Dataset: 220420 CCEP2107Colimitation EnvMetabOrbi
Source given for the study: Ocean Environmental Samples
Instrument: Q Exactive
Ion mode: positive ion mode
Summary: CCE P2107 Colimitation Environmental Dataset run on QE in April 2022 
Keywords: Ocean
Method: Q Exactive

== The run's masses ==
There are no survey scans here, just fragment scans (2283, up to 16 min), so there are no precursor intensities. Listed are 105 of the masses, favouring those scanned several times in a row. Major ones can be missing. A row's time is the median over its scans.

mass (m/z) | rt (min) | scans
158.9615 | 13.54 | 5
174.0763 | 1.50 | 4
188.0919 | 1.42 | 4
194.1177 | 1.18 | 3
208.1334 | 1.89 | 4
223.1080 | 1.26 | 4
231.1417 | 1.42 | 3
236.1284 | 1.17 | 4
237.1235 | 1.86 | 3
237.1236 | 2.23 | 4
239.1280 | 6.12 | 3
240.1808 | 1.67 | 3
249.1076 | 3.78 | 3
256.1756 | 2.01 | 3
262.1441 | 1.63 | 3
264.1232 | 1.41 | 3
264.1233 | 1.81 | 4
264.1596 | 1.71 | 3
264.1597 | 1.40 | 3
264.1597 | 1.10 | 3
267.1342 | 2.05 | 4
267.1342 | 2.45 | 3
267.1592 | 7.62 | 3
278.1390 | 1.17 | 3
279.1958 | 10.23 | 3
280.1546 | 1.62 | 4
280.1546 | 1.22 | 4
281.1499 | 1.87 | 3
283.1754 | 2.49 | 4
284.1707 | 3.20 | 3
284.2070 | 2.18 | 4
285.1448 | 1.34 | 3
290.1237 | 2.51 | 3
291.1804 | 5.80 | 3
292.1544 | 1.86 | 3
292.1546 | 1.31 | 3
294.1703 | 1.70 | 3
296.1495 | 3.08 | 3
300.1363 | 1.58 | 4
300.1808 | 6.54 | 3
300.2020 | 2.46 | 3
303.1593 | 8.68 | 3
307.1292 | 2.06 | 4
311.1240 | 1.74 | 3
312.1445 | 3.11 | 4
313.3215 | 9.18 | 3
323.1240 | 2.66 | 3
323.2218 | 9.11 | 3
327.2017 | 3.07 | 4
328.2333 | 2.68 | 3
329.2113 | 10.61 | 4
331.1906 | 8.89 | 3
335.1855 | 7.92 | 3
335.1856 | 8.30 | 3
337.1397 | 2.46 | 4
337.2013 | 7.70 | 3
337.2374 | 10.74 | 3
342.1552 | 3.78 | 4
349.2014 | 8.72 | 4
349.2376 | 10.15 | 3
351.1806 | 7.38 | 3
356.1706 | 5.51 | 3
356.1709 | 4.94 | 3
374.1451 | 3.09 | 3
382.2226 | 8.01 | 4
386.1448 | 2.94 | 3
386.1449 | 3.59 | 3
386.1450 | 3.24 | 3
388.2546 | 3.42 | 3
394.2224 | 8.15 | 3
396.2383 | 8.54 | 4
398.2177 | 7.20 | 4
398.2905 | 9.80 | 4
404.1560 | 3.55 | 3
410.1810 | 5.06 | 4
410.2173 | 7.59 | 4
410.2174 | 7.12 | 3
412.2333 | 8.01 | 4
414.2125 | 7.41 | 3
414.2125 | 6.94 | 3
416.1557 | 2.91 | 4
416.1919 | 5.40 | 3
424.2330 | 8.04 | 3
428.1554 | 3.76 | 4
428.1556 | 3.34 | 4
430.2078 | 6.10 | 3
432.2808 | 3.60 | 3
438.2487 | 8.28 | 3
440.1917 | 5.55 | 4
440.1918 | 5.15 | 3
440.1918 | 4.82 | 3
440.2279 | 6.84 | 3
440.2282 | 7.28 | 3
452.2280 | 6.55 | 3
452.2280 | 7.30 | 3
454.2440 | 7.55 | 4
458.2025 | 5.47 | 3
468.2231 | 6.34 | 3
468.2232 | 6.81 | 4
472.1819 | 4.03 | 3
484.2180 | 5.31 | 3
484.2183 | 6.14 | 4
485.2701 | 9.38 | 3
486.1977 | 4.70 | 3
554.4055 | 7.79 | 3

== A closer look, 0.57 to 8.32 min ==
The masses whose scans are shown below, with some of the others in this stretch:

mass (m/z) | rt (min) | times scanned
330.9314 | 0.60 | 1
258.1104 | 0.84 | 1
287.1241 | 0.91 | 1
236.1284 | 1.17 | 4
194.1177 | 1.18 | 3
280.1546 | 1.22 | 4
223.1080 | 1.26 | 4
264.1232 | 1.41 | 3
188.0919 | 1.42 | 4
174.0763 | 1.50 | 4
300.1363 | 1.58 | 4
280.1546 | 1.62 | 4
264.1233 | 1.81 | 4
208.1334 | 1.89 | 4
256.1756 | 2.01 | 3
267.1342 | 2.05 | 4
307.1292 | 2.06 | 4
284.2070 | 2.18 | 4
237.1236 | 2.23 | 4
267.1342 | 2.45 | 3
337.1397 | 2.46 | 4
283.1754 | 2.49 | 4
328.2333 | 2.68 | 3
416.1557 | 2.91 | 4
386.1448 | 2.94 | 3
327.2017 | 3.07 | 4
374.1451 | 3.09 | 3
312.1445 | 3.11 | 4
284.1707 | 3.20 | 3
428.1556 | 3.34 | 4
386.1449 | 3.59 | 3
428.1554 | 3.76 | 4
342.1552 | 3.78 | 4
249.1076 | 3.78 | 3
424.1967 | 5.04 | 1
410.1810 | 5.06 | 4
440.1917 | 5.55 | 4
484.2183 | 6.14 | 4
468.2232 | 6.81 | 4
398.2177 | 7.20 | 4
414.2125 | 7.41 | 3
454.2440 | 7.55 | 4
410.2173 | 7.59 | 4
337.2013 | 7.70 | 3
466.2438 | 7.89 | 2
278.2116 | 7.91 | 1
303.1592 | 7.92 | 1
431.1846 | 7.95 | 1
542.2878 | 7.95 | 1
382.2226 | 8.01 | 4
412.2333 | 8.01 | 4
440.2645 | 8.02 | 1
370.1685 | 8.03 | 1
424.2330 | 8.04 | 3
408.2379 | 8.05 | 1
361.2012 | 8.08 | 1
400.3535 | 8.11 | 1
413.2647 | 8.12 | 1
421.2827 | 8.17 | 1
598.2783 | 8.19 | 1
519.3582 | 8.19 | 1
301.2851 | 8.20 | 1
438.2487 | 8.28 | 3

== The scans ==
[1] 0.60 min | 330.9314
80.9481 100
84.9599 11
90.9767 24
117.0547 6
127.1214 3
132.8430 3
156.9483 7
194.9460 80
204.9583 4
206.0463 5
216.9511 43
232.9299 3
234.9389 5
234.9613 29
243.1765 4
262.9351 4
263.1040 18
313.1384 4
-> Likely inorganic or metal-containing ion.

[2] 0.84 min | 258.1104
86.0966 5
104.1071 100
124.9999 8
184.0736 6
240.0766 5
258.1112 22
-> Formula candidates: C8H21NO6P+ 0.70; C10H21KNO4+ 0.15; C13H15F3NO+ 0.09. Under C8H21NO6P+: fragment formulas: 184.0736 C5H15NO4P+, 124.9999 C2H6O4P+, 104.1071 C5H14NO+, 86.0966 C5H12N+. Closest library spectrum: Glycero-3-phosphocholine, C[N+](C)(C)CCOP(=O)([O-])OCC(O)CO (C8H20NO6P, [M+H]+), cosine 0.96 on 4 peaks; too weak to name it.

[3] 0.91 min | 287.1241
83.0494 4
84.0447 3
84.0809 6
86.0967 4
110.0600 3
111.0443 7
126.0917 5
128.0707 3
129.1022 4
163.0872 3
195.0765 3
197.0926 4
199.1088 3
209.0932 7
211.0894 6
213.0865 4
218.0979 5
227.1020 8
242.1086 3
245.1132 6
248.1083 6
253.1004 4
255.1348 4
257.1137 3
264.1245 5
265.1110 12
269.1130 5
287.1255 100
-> Best ion formula, uncertain: C12H19N2O6+. Another ion of the same compound would help confirm this.
Peaks: 287.1255: precursor; 269.1130: C12H17N2O5+ loss of H2O; 257.1137: C11H17N2O5+ loss of CH2O; 245.1132: C10H17N2O5+ loss of C2H2O; 227.1020: C10H15N2O4+ loss of C2H4O2; 213.0865: C9H13N2O4+ loss of C3H6O2; 209.0932: C10H13N2O3+ loss of C2H6O3; 199.1088: C9H15N2O3+ loss of C3H4O3; 197.0926: C9H13N2O3+ loss of C3H6O3; 195.0765: C9H11N2O3+ loss of C3H8O3; 163.0872: C9H11N2O+ loss of C3H8O5; 129.1022: C6H13N2O+ loss of C6H6O5; 128.0707: C6H10NO2+ loss of C6H9NO4; 126.0917: C7H12NO+ loss of C5H7NO5; 111.0443: C6H7O2+ loss of C6H12N2O4; 110.0600: C6H8NO+ loss of C6H11NO5; 86.0967: C5H12N+; 84.0809: C5H10N+; 84.0447: C4H6NO+; 83.0494: C5H7O+

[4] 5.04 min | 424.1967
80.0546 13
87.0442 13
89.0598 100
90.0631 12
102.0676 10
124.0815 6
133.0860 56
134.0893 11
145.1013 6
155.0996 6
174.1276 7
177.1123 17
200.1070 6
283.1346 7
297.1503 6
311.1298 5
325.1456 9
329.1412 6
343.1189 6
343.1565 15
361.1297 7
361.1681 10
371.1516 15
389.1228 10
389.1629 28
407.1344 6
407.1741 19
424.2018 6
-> Likely formula C21H26O8 ([M+NH4]+, ion C21H30NO8+). This scan alone may not settle the call.
Peaks: 424.2018: precursor; 361.1297: C19H21O7+; 343.1189: C19H19O6+; 200.1070: C13H14NO+; 177.1123: C8H17O4+; 174.1276: C12H16N+; 89.0598: C4H9O2+; 87.0442: C4H7O2+

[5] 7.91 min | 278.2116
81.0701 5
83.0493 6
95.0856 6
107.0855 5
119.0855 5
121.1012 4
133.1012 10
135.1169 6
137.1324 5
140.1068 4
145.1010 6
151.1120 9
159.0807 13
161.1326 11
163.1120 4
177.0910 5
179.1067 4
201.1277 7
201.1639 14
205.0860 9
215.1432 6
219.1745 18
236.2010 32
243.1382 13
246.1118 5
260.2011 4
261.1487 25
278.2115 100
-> Likely formula C17H27NO2 ([M+H]+, ion C17H28NO2+).
Peaks: 278.2115: precursor; 260.2011: C17H26NO+ loss of H2O; 236.2010: C15H26NO+ loss of C2H2O; 219.1745: C15H23O+ loss of C2H5NO; 215.1432: C15H19O+; 201.1639: C15H21+ loss of C2H7NO2; 201.1277: C14H17O+; 179.1067: C11H15O2+ loss of C6H13N; 177.0910: C11H13O2+ loss of C6H15N; 163.1120: C11H15O+ loss of C6H13NO; 161.1326: C12H17+ loss of C5H11NO2; 151.1120: C10H15O+ loss of C7H13NO; 140.1068: C8H14NO+ loss of C9H14O; 137.1324: C10H17+ loss of C7H11NO2; 135.1169: C10H15+ loss of C7H13NO2; 121.1012: C9H13+ loss of C8H15NO2; 119.0855: C9H11+ loss of C8H17NO2; 107.0855: C8H11+ loss of C9H17NO2; 95.0856: C7H11+ loss of C10H17NO2; 83.0493: C5H7O+ loss of C12H21NO; 81.0701: C6H9+ loss of C11H19NO2

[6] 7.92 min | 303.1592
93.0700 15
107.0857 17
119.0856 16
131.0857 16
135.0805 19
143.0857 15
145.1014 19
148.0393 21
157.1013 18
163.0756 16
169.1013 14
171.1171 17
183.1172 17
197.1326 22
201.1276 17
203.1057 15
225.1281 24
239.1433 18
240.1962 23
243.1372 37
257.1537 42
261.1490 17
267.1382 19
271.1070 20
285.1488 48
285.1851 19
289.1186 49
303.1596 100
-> Composition C18H23O4+; not identified further.
Peaks: 303.1596: precursor; 285.1488: C18H21O3+ loss of H2O; 267.1382: C18H19O2+ loss of 2 H2O; 261.1490: C16H21O3+ loss of C2H2O; 257.1537: C17H21O2+ loss of CH2O2; 239.1433: C17H19O+ loss of CH2O2 + H2O; 225.1281: C16H17O+ loss of C2H6O3; 201.1276: C14H17O+ loss of C4H6O3; 197.1326: C15H17+ loss of C3H6O4; 183.1172: C14H15+ loss of C4H8O4; 171.1171: C13H15+ loss of C5H8O4; 169.1013: C13H13+ loss of C5H10O4; 163.0756: C10H11O2+ loss of C8H12O2; 157.1013: C12H13+ loss of C6H10O4; 143.0857: C11H11+ loss of C7H12O4; 135.0805: C9H11O+ loss of C9H12O3; 131.0857: C10H11+ loss of C8H12O4; 119.0856: C9H11+ loss of C9H12O4; 107.0857: C8H11+ loss of C10H12O4; 93.0700: C7H9+

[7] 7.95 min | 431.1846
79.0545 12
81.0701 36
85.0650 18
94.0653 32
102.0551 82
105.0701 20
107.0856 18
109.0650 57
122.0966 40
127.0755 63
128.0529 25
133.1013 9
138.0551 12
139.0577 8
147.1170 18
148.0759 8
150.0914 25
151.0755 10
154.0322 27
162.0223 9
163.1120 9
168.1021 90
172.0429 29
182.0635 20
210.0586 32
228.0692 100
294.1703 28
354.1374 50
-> Best ion formula, uncertain: C19H31N2O7S+.
Peaks: 354.1374: C17H24NO5S+ loss of C2H7NO2; 294.1703: C16H24NO4+ loss of C3H7NO3S; 228.0692: C10H14NO3S+; 210.0586: C10H12NO2S+; 182.0635: C9H12NOS+; 172.0429: C7H10NO2S+; 168.1021: C9H14NO2+; 163.1120: C11H15O+; 162.0223: C5H8NO3S+; 154.0322: C7H8NOS+; 151.0755: C9H11O2+; 150.0914: C9H12NO+; 148.0759: C9H10NO+; 147.1170: C11H15+; 139.0577: C8H11S+; 138.0551: C7H8NO2+; 128.0529: C6H10NS+; 127.0755: C7H11O2+; 122.0966: C8H12N+; 109.0650: C7H9O+; 107.0856: C8H11+; 105.0701: C8H9+; 102.0551: C4H8NO2+; 94.0653: C6H8N+; 85.0650: C5H9O+; 81.0701: C6H9+; 79.0545: C6H7+

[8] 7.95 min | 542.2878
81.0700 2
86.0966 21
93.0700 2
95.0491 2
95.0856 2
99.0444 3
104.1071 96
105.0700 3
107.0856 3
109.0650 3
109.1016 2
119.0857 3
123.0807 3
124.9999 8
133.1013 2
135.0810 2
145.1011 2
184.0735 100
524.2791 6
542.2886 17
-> Formula candidates: C27H45NO8P+ 0.87. Under C27H45NO8P+: assigned ions: 524.2791 C27H43NO7P+, 184.0735 C5H15NO4P+, 124.9999 C2H6O4P+, 104.1071 C5H14NO+, 86.0966 C5H12N+. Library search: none.

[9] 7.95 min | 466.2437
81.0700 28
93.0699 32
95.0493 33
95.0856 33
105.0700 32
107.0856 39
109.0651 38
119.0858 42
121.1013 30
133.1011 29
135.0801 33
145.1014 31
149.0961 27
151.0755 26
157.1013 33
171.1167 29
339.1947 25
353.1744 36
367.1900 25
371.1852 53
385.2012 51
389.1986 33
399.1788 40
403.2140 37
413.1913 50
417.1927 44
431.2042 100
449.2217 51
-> Likely formula C24H32O8 ([M+NH4]+, ion C24H36NO8+).
Peaks: 385.2012: C23H29O5+; 371.1852: C22H27O5+; 367.1900: C23H27O4+; 353.1744: C22H25O4+; 171.1167: C13H15+; 157.1013: C12H13+; 151.0755: C9H11O2+; 149.0961: C10H13O+; 135.0801: C9H11O+; 121.1013: C9H13+; 119.0858: C9H11+; 109.0651: C7H9O+; 107.0856: C8H11+; 105.0700: C8H9+; 95.0856: C7H11+; 95.0493: C6H7O+; 93.0699: C7H9+; 81.0700: C6H9+

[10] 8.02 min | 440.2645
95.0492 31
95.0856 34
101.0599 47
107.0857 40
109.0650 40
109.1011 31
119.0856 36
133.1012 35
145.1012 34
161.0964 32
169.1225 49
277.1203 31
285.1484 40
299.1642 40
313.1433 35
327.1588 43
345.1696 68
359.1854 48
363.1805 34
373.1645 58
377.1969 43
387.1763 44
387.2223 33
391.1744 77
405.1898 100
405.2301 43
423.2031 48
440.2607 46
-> Likely formula C23H34O7 ([M+NH4]+, ion C23H38NO7+).
Peaks: 440.2607: precursor; 377.1969: C21H29O6+; 363.1805: C20H27O6+; 359.1854: C21H27O5+; 345.1696: C20H25O5+; 327.1588: C20H23O4+; 169.1225: C10H17O2+; 161.0964: C11H13O+; 119.0856: C9H11+; 109.1011: C8H13+; 109.0650: C7H9O+; 107.0857: C8H11+; 101.0599: C5H9O2+; 95.0856: C7H11+; 95.0492: C6H7O+

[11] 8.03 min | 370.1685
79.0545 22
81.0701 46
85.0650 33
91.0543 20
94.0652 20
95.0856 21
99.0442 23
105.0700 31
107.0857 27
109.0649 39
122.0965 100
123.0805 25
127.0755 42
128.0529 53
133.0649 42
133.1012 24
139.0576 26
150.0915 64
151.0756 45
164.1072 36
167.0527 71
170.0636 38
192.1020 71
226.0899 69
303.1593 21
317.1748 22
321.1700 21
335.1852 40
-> Likely formula C18H27NO5S ([M+H]+, ion C18H28NO5S+).
Peaks: 321.1700: C18H25O5+ loss of H3NS; 303.1593: C18H23O4+; 226.0899: C11H16NO2S+ loss of C7H12O3; 192.1020: C11H14NO2+ loss of C7H14O3S; 170.0636: C8H12NOS+; 167.0527: C9H11OS+; 164.1072: C10H14NO+; 151.0756: C9H11O2+; 150.0915: C9H12NO+; 139.0576: C8H11S+; 133.0649: C9H9O+; 128.0529: C6H10NS+; 127.0755: C7H11O2+; 123.0805: C8H11O+; 122.0965: C8H12N+; 109.0649: C7H9O+; 107.0857: C8H11+; 105.0700: C8H9+; 99.0442: C5H7O2+; 95.0856: C7H11+; 94.0652: C6H8N+; 91.0543: C7H7+; 85.0650: C5H9O+; 81.0701: C6H9+; 79.0545: C6H7+

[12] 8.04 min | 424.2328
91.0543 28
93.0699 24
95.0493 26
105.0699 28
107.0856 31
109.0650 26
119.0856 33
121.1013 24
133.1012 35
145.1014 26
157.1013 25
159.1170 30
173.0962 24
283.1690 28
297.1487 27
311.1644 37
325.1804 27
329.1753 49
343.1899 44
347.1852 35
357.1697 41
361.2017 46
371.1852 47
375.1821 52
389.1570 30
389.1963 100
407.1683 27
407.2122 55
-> Likely formula C22H30O7 ([M+NH4]+, ion C22H34NO7+). This scan alone may not settle the call.
Peaks: 389.1963: C22H29O6+ loss of H2O + NH3; 371.1852: C22H27O5+ loss of 2 H2O + NH3; 361.2017: C21H29O5+ loss of CH5NO2; 357.1697: C21H25O5+; 347.1852: C20H27O5+ loss of C2H7NO2; 343.1899: C21H27O4+; 329.1753: C20H25O4+; 325.1804: C21H25O3+; 311.1644: C20H23O3+; 297.1487: C19H21O3+; 283.1690: C19H23O2+; 173.0962: C12H13O+; 159.1170: C12H15+; 157.1013: C12H13+; 121.1013: C9H13+; 119.0856: C9H11+; 109.0650: C7H9O+; 107.0856: C8H11+; 105.0699: C8H9+; 95.0493: C6H7O+; 93.0699: C7H9+; 91.0543: C7H7+

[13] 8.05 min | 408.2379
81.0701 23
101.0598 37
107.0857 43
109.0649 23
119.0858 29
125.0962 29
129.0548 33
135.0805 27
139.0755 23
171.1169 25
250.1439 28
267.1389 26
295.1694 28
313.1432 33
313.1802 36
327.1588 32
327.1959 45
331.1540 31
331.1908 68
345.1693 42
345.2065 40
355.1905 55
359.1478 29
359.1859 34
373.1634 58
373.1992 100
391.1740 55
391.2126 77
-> Composition C22H34NO6+; not identified further.
Peaks: 391.2126: C22H31O6+ loss of NH3; 359.1859: C21H27O5+; 355.1905: C22H27O4+ loss of 2 H2O + NH3; 345.2065: C21H29O4+ loss of CH5NO2; 345.1693: C20H25O5+; 331.1908: C20H27O4+ loss of C2H7NO2; 331.1540: C19H23O5+; 327.1959: C21H27O3+; 327.1588: C20H23O4+; 313.1802: C20H25O3+; 313.1432: C19H21O4+; 295.1694: C20H23O2+; 250.1439: C14H20NO3+ loss of C8H14O3; 171.1169: C13H15+; 139.0755: C8H11O2+; 135.0805: C9H11O+; 129.0548: C6H9O3+; 125.0962: C8H13O+; 119.0858: C9H11+; 109.0649: C7H9O+; 107.0857: C8H11+; 101.0598: C5H9O2+; 81.0701: C6H9+

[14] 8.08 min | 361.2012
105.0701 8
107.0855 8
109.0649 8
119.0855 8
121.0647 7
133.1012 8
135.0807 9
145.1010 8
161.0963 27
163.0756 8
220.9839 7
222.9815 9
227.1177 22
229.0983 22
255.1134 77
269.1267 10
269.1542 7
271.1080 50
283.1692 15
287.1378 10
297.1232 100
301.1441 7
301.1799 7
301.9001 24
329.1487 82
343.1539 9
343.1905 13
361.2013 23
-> Best ion formula, uncertain: C21H29O5+. Much of the strong signal is not assigned to this ion.

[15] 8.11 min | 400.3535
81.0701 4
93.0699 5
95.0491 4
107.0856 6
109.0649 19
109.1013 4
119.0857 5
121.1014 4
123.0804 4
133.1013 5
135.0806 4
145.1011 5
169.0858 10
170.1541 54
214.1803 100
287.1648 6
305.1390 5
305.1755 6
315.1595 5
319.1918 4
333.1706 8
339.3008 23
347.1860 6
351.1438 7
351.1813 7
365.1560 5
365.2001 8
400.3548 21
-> Likely formula C22H45N3O3 ([M+H]+, ion C22H46N3O3+).
Peaks: 400.3548: precursor; 339.3008: C20H39N2O2+ loss of C2H7NO; 214.1803: C12H24NO2+ loss of C10H22N2O; 170.1541: C10H20NO+; 169.0858: C9H13O3+; 135.0806: C9H11O+; 123.0804: C8H11O+; 121.1014: C9H13+; 119.0857: C9H11+; 109.1013: C8H13+; 109.0649: C7H9O+; 107.0856: C8H11+; 95.0491: C6H7O+; 93.0699: C7H9+; 81.0701: C6H9+
Structure candidates for C22H45N3O3 [M+H]+, most likely first: CCCCCCCC(=O)NCCN(CCO)CCNC(=O)CCCCCCC: 0.25; not listed: 0.75

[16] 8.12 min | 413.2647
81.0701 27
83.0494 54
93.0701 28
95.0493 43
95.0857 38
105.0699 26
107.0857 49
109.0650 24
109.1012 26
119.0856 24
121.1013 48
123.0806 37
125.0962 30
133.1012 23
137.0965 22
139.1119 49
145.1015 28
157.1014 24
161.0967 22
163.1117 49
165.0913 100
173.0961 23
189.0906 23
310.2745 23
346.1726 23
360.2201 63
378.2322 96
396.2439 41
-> Likely formula C21H33NO6 ([M+NH4]+, ion C21H37N2O6+).
Peaks: 310.2745: C19H36NO2+ loss of C2HNO4; 189.0906: C12H13O2+; 173.0961: C12H13O+; 165.0913: C10H13O2+; 163.1117: C11H15O+; 161.0967: C11H13O+; 157.1014: C12H13+; 139.1119: C9H15O+; 137.0965: C9H13O+; 125.0962: C8H13O+; 123.0806: C8H11O+; 121.1013: C9H13+; 119.0856: C9H11+; 109.1012: C8H13+; 109.0650: C7H9O+; 107.0857: C8H11+; 105.0699: C8H9+; 95.0857: C7H11+; 95.0493: C6H7O+; 93.0701: C7H9+; 83.0494: C5H7O+; 81.0701: C6H9+

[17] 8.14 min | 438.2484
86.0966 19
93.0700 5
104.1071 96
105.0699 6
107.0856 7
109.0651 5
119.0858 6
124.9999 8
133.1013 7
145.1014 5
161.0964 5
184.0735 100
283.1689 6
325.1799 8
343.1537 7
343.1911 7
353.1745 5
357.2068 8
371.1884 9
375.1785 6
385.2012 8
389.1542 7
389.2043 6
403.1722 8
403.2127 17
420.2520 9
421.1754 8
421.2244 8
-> Formula candidates: C23H36NO7+ 0.75. Under C23H36NO7+: peaks explained: 403.2127 C23H31O6+, 385.2012 C23H29O5+, 357.2068 C22H29O4+, 353.1745 C22H25O4+, 343.1911 C21H27O4+, 343.1537 C20H23O5+, 325.1799 C21H25O3+, 161.0964 C11H13O+, 119.0858 C9H11+, 109.0651 C7H9O+, 107.0856 C8H11+, 105.0699 C8H9+, 93.0700 C7H9+. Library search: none.

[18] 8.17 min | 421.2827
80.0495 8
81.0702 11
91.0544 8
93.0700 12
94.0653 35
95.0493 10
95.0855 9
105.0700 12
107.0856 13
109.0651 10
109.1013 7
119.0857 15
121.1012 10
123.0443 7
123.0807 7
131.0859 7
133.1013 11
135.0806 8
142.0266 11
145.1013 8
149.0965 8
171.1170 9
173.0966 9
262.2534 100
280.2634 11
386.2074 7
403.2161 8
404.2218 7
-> Best ion formula, uncertain: C20H42N2O5P+. This scan alone may not settle the call.
Peaks: 280.2634: C18H34NO+ loss of C2H8NO4P; 262.2534: C18H32N+; 173.0966: C12H13O+; 171.1170: C13H15+; 149.0965: C10H13O+; 142.0266: C2H9NO4P+; 135.0806: C9H11O+; 131.0859: C10H11+; 123.0807: C8H11O+; 123.0443: C7H7O2+; 121.1012: C9H13+; 119.0857: C9H11+; 109.1013: C8H13+; 109.0651: C7H9O+; 107.0856: C8H11+; 105.0700: C8H9+; 95.0855: C7H11+; 95.0493: C6H7O+; 94.0653: C6H8N+; 93.0700: C7H9+; 91.0544: C7H7+; 81.0702: C6H9+; 80.0495: C5H6N+

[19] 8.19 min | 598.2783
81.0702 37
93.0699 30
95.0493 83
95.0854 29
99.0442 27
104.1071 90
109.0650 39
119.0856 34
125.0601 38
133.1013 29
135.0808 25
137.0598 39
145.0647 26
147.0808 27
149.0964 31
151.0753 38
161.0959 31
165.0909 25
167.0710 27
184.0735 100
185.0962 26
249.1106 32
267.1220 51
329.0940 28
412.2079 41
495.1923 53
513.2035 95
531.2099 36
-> Low-mass fragments fit 167.0710 C9H11O3+, 161.0959 C11H13O+, 149.0964 C10H13O+, 137.0598 C8H9O2+, 135.0808 C9H11O+, 125.0601 C7H9O2+, 119.0856 C9H11+, 109.0650 C7H9O+, 104.1071 C5H14NO+, 99.0442 C5H7O2+, 95.0854 C7H11+, 95.0493 C6H7O+, 93.0699 C7H9+, 81.0702 C6H9+. Often a marker: 104.1071 (choline); isomers are possible. No formula scored well. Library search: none.

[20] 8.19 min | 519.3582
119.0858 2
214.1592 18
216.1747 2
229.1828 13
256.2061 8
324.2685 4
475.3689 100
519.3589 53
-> Likely formula C33H46N2O3 ([M+H]+, ion C33H47N2O3+).
Peaks: 519.3589: precursor; 475.3689: C32H47N2O+ loss of CO2; 324.2685: C23H34N+ loss of C10H13NO3; 256.2061: C18H26N+; 229.1828: C16H23N+•; 214.1592: C15H20N+

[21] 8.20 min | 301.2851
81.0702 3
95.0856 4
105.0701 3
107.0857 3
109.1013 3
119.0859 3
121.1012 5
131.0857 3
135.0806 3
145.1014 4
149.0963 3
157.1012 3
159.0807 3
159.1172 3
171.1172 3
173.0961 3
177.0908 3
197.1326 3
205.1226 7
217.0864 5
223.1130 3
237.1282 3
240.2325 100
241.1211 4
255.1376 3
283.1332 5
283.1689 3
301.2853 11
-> Likely formula C17H36N2O2 ([M+H]+, ion C17H37N2O2+).
Peaks: 301.2853: precursor; 240.2325: C15H30NO+ loss of C2H7NO; 121.1012: C9H13+; 95.0856: C7H11+
Structure candidates for C17H36N2O2 [M+H]+, most likely first: lauramidopropyl dimethylamine oxide, CCCCCCCCCCCC(=O)NCCC[N+](C)(C)[O-]: 0.49; not listed: 0.51

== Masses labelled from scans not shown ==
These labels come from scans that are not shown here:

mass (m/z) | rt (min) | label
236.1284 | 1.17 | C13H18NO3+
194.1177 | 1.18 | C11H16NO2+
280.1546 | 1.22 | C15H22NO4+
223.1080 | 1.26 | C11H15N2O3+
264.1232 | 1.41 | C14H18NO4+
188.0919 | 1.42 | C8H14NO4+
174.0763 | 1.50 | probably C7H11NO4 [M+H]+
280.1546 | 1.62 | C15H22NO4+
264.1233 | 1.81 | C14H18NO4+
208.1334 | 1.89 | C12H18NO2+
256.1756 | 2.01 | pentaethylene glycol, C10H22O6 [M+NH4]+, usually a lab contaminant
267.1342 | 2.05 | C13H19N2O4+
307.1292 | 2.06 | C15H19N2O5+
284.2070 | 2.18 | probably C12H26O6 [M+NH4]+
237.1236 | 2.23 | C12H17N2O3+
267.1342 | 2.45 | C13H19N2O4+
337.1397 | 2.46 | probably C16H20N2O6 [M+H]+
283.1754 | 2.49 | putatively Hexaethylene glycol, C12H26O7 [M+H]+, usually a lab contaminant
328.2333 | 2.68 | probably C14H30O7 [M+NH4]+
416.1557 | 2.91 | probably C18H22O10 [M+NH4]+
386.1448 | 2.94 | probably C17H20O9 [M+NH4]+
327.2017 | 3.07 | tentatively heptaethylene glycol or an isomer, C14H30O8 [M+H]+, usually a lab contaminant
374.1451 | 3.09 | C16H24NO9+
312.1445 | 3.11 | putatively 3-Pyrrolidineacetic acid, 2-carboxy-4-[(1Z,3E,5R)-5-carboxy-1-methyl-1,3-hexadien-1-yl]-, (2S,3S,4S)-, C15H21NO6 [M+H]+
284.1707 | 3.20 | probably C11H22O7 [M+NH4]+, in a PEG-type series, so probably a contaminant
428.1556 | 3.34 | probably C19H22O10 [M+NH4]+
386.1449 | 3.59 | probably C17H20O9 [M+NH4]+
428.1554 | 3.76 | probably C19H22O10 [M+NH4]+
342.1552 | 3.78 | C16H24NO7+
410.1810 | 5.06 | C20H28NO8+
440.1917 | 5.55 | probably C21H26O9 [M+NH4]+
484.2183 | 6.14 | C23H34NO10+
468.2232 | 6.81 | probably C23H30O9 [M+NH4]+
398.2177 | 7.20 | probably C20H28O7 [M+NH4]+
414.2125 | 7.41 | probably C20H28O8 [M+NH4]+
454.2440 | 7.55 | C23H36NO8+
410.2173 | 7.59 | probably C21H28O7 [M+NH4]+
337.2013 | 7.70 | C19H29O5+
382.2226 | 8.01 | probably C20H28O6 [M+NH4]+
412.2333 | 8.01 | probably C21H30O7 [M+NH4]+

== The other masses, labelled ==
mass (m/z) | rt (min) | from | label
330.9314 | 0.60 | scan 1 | probably an inorganic or metal-containing ion
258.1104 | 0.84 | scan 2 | unlabelled
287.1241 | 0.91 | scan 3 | tentatively C12H19N2O6+
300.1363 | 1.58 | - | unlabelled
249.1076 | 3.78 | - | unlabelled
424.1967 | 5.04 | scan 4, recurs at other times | probably C21H26O8 [M+NH4]+ (perhaps background, or a peak's tail)
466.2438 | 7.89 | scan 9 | probably C24H32O8 [M+NH4]+
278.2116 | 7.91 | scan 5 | probably C17H27NO2 [M+H]+
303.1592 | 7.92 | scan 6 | C18H23O4+
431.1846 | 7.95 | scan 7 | tentatively C19H31N2O7S+
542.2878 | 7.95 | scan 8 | unlabelled
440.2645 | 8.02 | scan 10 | probably C23H34O7 [M+NH4]+
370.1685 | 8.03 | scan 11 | probably C18H27NO5S [M+H]+
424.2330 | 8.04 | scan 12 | probably C22H30O7 [M+NH4]+
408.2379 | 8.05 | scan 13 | C22H34NO6+
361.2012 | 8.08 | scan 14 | tentatively C21H29O5+ (the spectrum may be mixed)
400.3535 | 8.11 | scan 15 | probably C22H45N3O3 [M+H]+
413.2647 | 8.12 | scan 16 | probably C21H33NO6 [M+NH4]+
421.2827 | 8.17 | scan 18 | tentatively C20H42N2O5P+
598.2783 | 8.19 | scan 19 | unlabelled
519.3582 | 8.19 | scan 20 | probably C33H46N2O3 [M+H]+
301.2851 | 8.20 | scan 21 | probably C17H36N2O2 [M+H]+
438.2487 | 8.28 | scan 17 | unlabelled